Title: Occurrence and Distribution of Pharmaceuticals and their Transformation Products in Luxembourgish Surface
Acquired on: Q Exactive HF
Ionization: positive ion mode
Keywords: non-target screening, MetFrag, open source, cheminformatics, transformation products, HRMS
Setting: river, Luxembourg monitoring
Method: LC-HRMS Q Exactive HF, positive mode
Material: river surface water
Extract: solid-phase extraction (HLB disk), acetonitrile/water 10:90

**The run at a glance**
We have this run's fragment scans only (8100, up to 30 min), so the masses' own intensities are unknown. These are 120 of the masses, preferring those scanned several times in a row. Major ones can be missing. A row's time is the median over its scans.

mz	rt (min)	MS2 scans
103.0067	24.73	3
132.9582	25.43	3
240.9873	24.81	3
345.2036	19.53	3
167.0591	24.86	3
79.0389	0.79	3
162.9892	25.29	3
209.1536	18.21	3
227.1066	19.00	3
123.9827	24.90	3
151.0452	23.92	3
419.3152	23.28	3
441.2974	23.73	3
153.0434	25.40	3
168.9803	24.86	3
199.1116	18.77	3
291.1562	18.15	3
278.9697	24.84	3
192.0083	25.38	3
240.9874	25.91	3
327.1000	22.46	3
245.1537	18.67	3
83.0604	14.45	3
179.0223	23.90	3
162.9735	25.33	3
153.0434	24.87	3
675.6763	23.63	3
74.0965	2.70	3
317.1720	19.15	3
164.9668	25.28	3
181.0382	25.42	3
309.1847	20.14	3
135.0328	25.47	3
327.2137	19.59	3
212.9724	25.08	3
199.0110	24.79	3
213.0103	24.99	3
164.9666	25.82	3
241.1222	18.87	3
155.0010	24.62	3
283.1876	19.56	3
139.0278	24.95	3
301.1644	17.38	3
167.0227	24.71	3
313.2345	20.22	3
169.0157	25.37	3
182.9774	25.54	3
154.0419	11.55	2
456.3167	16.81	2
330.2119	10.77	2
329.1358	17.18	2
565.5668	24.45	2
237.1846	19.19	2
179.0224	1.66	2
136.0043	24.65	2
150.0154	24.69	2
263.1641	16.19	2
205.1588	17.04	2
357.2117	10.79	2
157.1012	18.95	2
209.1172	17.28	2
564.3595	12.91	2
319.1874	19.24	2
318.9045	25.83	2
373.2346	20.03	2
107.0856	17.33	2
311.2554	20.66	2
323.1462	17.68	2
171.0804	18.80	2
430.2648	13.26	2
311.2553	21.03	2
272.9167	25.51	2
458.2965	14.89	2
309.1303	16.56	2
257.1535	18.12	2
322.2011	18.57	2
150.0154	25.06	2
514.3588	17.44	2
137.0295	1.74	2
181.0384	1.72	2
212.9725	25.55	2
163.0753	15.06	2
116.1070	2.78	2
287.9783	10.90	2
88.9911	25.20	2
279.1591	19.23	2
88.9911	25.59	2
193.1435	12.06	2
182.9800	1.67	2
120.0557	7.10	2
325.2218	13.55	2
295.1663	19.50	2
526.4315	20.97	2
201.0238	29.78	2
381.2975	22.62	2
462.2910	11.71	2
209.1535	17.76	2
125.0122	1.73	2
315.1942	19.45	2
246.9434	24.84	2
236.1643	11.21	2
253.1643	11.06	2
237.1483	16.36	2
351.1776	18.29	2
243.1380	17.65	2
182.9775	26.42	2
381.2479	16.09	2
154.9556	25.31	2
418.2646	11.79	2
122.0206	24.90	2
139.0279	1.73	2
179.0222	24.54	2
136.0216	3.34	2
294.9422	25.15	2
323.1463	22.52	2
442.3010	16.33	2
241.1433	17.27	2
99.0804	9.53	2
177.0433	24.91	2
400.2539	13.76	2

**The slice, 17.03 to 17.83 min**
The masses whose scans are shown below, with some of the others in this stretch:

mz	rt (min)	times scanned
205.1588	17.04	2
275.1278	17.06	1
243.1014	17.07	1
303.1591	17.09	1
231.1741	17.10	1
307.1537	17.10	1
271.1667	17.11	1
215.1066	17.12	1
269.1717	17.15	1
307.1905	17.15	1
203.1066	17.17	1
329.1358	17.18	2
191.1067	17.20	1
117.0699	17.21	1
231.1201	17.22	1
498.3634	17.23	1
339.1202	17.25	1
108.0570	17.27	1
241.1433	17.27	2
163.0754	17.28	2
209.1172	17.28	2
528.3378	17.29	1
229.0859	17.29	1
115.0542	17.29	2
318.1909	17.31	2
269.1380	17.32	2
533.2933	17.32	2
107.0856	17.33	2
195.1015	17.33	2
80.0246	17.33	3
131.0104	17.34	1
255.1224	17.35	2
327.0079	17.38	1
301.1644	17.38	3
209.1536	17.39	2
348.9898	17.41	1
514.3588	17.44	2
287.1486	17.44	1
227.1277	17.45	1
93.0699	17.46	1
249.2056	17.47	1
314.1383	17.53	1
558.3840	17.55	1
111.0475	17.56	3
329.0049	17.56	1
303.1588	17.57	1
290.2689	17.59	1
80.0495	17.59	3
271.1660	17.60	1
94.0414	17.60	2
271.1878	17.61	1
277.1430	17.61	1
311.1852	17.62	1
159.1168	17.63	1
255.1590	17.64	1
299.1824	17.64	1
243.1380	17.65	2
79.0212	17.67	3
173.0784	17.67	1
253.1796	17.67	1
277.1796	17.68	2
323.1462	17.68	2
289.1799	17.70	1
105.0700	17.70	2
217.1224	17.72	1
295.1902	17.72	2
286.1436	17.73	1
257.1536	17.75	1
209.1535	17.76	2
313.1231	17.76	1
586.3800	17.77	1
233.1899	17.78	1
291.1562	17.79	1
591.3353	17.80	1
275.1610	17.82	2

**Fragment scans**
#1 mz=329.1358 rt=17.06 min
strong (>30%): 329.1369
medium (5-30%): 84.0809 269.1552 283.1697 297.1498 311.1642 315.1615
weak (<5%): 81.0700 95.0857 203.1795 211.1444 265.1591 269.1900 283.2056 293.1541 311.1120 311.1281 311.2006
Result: Fragments with one fitting formula: 95.0857 C7H11+, 84.0809 C5H10N+, 81.0700 C6H9+.

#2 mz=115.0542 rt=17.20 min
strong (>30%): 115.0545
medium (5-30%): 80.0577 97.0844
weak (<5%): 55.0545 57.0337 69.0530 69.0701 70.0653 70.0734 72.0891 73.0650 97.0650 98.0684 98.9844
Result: Not annotated.

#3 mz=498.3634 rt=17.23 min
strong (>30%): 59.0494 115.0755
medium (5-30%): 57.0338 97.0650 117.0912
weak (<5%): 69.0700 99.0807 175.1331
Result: Ion C24H52NO9+, likely [M+NH4]+ of C24H48O9; structure open. Confidence 0.88.
Fragment ions: 175.1331: C9H19O3+; 117.0912: C6H13O2+; 115.0755: C6H11O2+; 97.0650: C6H9O+; 59.0494: C3H7O+; 57.0338: C3H5O+

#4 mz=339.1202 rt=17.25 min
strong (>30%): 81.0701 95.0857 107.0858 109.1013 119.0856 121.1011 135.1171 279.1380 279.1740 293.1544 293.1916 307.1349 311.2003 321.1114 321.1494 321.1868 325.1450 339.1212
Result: Precursor loses H2O to 321.1114. Fragments with one fitting formula: 135.1171 C10H15+, 121.1011 C9H13+, 119.0856 C9H11+, 109.1013 C8H13+, 107.0858 C8H11+, 95.0857 C7H11+, 81.0701 C6H9+.

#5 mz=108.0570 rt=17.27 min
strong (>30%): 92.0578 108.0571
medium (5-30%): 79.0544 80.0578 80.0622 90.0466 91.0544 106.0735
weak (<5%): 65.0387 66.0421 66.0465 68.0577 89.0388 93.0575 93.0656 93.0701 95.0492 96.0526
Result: Precursor loses H2O to 90.0466, CO to 80.0622. Fragments with one fitting formula: 91.0544 C7H7+, 79.0544 C6H7+.

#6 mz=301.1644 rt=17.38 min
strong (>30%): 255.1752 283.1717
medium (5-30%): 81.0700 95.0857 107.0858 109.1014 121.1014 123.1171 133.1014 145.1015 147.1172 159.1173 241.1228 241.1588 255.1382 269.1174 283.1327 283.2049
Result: Tentative composition C15H25O6+. The call may need more than this one scan.

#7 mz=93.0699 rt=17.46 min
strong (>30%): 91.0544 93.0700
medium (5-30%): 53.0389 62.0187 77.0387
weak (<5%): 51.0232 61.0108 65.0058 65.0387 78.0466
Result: Composition C7H9+; not identified further.

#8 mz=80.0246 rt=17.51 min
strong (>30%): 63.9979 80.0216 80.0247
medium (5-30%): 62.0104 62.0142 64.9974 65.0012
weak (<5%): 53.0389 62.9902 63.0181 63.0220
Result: Composition C2H7OS+; not identified further. The selected precursor is its M+1 isotope peak.

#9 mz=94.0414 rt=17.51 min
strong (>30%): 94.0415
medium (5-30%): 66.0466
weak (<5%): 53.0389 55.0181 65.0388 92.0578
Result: Precursor loses CO to 66.0466. Fragments with one fitting formula: 65.0388 C5H5+, 53.0389 C4H5+.

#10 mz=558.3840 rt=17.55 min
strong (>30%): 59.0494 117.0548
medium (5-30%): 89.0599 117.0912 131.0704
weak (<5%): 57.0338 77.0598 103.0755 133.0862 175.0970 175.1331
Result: Ion C26H56NO11+, likely [M+NH4]+ of C26H52O11; structure open. Confidence 0.86.
Fragment ions: 131.0704: C6H11O3+; 117.0912: C6H13O2+; 117.0548: C5H9O3+; 103.0755: C5H11O2+; 89.0599: C4H9O2+; 59.0494: C3H7O+
Chance of each structure for C26H52O11 [M+NH4]+: CC(O)COC(C)COC(C)COC(C)COC(C)COC(C)COC(C)COC(C)COCC(=O)O (in silico) 11%; CC(CO)OCC(C)OCC(C)OCC(C)OCC(C)OCC(C)OCC(C)OCC(C)OCC(=O)O (in silico) 3%; other 86%

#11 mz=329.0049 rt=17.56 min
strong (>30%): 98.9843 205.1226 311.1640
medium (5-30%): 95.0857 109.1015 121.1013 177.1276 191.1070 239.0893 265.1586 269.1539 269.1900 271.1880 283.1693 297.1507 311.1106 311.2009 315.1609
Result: Fragments with one fitting formula: 121.1013 C9H13+, 109.1015 C8H13+, 95.0857 C7H11+.

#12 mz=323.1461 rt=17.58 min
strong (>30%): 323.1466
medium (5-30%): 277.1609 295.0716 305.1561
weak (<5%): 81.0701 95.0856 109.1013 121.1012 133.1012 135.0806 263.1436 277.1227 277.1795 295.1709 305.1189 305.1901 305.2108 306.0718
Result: Ion C15H24NaO6+, likely [M+Na]+ of C15H24O6; structure open.

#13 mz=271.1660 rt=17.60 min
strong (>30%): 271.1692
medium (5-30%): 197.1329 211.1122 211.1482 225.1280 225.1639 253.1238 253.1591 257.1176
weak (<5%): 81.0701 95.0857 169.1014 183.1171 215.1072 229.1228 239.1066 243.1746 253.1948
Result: Tentative composition C16H24NaO2+. This ion alone may not settle the call.

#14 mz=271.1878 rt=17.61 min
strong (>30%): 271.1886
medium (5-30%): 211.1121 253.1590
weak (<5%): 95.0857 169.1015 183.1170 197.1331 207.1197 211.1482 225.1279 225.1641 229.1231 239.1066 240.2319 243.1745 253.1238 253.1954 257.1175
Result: Not annotated.

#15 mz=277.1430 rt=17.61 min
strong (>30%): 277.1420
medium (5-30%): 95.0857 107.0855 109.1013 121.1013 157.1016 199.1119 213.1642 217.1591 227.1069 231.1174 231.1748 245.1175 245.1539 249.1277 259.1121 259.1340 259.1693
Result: Precursor loses H2O to 259.1340, CH4O to 245.1175. Fragments with one fitting formula: 157.1016 C12H13+, 121.1013 C9H13+, 109.1013 C8H13+, 107.0855 C8H11+, 95.0857 C7H11+.

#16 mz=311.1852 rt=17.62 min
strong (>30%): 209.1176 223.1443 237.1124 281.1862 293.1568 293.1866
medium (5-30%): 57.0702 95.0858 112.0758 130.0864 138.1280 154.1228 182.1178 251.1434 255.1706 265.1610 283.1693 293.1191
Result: Tentative composition C17H27O5+. This scan alone may not settle the call.

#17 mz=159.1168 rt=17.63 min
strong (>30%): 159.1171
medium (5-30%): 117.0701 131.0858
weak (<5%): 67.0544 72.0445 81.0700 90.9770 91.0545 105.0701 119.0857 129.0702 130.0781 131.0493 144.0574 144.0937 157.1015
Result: Composition C12H15+; not identified further. Confidence 1.00.
Fragment ions: 159.1171: C12H15+ precursor; 144.0937: C11H12+•; 131.0858: C10H11+ (loss of C2H4); 129.0702: C10H9+ (loss of C2H6); 119.0857: C9H11+ (loss of C3H4); 117.0701: C9H9+ (loss of C3H6); 105.0701: C8H9+ (loss of C4H6); 91.0545: C7H7+ (loss of C5H8)

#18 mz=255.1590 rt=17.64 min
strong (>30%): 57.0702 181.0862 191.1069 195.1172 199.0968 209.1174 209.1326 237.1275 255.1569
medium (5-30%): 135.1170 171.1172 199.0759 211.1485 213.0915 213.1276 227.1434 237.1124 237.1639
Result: Tentative composition C14H23O4+. Confidence 0.56.
Fragment ions: 255.1569: C14H23O4+ precursor; 209.1174: C12H17O3+ (loss of C2H6O); 199.0968: C10H15O4+ (loss of C4H8); 191.1069: C12H15O2+; 181.0862: C10H13O3+ (loss of C4H10O); 171.1172: C13H15+; 135.1170: C10H15+; 57.0702: C4H9+

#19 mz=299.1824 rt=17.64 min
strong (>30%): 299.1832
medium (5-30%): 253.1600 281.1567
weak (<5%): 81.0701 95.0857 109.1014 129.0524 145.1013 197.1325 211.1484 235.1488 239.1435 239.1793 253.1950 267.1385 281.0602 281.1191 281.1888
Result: Fragments with one fitting formula: 145.1013 C11H13+, 109.1014 C8H13+, 95.0857 C7H11+, 81.0701 C6H9+.

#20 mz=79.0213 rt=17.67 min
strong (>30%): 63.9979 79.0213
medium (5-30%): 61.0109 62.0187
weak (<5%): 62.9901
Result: Best structure, with high confidence: Dimethyl sulfoxide, C[S+](C)[O-] (C2H6OS, [M+H]+). Confidence 0.90.
Fragment ions: 79.0213: C2H7OS+ precursor; 61.0109: C2H5S+ (loss of H2O)
Chance of each structure for C2H6OS [M+H]+: Dimethyl sulfoxide, C[S+](C)[O-] 90%; other 10%

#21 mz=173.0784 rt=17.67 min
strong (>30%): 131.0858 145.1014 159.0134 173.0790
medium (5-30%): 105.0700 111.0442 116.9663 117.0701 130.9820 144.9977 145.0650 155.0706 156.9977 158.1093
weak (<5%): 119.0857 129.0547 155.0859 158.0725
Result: Tentative composition C6H14NaO4+. This ion alone may not settle the call.

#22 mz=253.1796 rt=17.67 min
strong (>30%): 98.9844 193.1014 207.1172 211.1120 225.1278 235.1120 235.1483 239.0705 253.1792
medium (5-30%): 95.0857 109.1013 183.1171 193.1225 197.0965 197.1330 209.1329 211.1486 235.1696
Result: Tentative composition C15H25O3+.

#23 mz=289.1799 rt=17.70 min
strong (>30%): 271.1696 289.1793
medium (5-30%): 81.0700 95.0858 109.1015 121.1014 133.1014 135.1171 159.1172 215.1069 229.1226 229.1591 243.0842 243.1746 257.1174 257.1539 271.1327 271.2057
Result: Composition C18H25O3+; not identified further. Confidence 0.98.
Fragment ions: 289.1793: C18H25O3+ precursor; 271.1696: C18H23O2+ (loss of H2O); 257.1539: C17H21O2+ (loss of CH4O); 243.1746: C17H23O+ (loss of CH2O2); 229.1591: C16H21O+ (loss of C2H4O2); 229.1226: C15H17O2+ (loss of C3H8O); 215.1069: C14H15O2+ (loss of C4H10O); 159.1172: C12H15+; 135.1171: C10H15+; 133.1014: C10H13+; 121.1014: C9H13+; 109.1015: C8H13+; 95.0858: C7H11+; 81.0700: C6H9+

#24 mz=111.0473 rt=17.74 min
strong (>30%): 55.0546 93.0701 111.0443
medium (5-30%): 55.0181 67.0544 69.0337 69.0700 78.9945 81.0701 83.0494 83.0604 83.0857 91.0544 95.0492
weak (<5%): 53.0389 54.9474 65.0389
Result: Unassigned.

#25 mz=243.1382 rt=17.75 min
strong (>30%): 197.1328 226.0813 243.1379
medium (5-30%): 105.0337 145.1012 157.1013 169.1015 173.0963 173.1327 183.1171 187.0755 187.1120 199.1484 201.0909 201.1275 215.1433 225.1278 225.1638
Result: Composition C16H19O2+; not identified further. Confidence 0.93.
Fragment ions: 243.1379: C16H19O2+ precursor; 225.1278: C16H17O+ (loss of H2O); 215.1433: C15H19O+ (loss of CO); 201.1275: C14H17O+ (loss of C2H2O); 201.0909: C13H13O2+ (loss of C3H6); 199.1484: C15H19+ (loss of CO2); 197.1328: C15H17+ (loss of CH2O2); 187.1120: C13H15O+ (loss of C3H4O); 187.0755: C12H11O2+ (loss of C4H8); 183.1171: C14H15+ (loss of C2H4O2); 173.1327: C13H17+ (loss of C3H2O2); 173.0963: C12H13O+ (loss of C4H6O); 169.1015: C13H13+ (loss of C3H6O2); 157.1013: C12H13+ (loss of C4H6O2); 145.1012: C11H13+ (loss of C5H6O2); 105.0337: C7H5O+

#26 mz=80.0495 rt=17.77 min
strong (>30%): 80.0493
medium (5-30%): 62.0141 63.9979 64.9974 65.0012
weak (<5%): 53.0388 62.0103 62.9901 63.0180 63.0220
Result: Tentative composition C5H6N+.

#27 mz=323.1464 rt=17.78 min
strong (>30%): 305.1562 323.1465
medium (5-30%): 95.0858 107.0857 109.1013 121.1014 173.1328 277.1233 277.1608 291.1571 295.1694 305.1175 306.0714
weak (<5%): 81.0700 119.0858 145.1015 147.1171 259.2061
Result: Ion C15H24NaO6+, likely [M+Na]+ of C15H24O6; structure open.

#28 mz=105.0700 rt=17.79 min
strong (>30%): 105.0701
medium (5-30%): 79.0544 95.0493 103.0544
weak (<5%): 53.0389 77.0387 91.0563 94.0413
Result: Composition C8H9+; not identified further.

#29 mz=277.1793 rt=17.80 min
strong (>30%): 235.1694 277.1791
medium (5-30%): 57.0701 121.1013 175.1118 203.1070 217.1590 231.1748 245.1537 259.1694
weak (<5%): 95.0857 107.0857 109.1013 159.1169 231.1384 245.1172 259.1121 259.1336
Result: Composition C17H25O3+; not identified further. Confidence 0.99.
Fragment ions: 277.1791: C17H25O3+ precursor; 259.1694: C17H23O2+ (loss of H2O); 245.1537: C16H21O2+ (loss of CH4O); 235.1694: C15H23O2+ (loss of C2H2O); 231.1748: C16H23O+ (loss of CH2O2); 231.1384: C15H19O2+ (loss of C2H6O); 217.1590: C15H21O+ (loss of C2H4O2); 203.1070: C13H15O2+ (loss of C4H10O); 175.1118: C12H15O+; 159.1169: C12H15+; 121.1013: C9H13+; 109.1013: C8H13+; 107.0857: C8H11+; 95.0857: C7H11+; 57.0701: C4H9+

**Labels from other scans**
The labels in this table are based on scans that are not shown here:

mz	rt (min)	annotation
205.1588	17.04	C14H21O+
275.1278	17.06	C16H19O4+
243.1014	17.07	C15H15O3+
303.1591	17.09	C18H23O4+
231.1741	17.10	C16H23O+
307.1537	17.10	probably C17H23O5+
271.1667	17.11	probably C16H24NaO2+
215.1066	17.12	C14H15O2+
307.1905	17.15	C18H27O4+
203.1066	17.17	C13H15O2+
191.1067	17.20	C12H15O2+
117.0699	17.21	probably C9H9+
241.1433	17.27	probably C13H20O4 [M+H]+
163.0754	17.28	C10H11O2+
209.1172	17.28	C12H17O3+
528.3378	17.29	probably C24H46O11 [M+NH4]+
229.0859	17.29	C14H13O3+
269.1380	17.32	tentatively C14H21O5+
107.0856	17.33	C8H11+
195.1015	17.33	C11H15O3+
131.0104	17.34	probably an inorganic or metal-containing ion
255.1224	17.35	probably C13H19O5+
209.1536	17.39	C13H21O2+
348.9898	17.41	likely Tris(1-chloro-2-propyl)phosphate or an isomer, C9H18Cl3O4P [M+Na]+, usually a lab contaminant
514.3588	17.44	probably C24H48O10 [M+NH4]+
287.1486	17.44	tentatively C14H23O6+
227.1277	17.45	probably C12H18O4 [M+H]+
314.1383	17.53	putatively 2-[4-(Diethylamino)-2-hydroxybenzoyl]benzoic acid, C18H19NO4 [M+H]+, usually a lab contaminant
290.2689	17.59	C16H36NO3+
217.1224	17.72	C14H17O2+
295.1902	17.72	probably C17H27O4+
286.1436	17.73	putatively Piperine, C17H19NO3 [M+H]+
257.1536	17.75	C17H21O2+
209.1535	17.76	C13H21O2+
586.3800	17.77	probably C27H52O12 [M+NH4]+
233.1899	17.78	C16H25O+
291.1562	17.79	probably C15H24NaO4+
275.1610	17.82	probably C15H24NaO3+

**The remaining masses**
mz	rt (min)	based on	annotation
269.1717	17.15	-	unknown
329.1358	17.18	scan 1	unknown
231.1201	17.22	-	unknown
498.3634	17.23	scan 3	probably C24H48O9 [M+NH4]+
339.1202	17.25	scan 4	unknown
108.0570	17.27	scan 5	unknown
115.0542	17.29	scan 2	unknown
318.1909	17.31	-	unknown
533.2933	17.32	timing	probably [M+Na]+ of the molecule that gives 528.3378 (C24H46O11)
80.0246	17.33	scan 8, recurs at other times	perhaps an isotope peak of C2H7OS+ (perhaps background, or a peak's tail)
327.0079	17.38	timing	probably [M+H]+ of the molecule that gives 348.9898 (likely Tris(1-chloro-2-propyl)phosphate or an isomer), usually a lab contaminant
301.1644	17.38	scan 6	tentatively C15H25O6+
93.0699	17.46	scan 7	probably C7H9+
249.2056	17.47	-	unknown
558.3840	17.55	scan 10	probably C26H52O11 [M+NH4]+
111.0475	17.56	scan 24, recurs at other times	unknown (perhaps background, or a peak's tail)
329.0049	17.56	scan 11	unknown
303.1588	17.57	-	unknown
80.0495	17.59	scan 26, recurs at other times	tentatively C5H6N+ (perhaps background, or a peak's tail)
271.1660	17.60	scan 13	tentatively C16H24NaO2+
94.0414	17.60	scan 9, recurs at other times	unknown (perhaps background, or a peak's tail)
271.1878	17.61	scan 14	unknown
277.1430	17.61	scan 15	unknown
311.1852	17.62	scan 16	tentatively C17H27O5+
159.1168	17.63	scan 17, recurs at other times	C12H15+ (perhaps background, or a peak's tail)
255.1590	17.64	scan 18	tentatively C14H23O4+
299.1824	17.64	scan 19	unknown
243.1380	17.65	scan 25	C16H19O2+
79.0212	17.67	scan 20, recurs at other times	Dimethyl sulfoxide, C2H6OS [M+H]+, usually a lab contaminant (perhaps background, or a peak's tail)
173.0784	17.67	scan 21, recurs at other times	tentatively C6H14NaO4+ (perhaps background, or a peak's tail)
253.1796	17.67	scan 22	tentatively C15H25O3+
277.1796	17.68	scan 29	C17H25O3+
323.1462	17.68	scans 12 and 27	probably C15H24O6 [M+Na]+
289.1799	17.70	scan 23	C18H25O3+
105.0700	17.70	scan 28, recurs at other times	probably C8H9+ (perhaps background, or a peak's tail)
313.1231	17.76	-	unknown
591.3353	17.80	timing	probably [M+Na]+ of the molecule that gives 586.3800 (C27H52O12)

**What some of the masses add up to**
- At 17.29 min, 2 masses probably come from one molecule, C24H46O11: 528.3378 [M+NH4]+ and 533.2933 [M+Na]+.
- At 17.41 min, 2 masses probably come from one molecule, likely Tris(1-chloro-2-propyl)phosphate or an isomer (C9H18Cl3O4P), usually a lab contaminant: 348.9898 [M+Na]+ and 327.0079 [M+H]+.
- At 17.77 min, 2 masses probably come from one molecule, C27H52O12: 586.3800 [M+NH4]+ and 591.3353 [M+Na]+.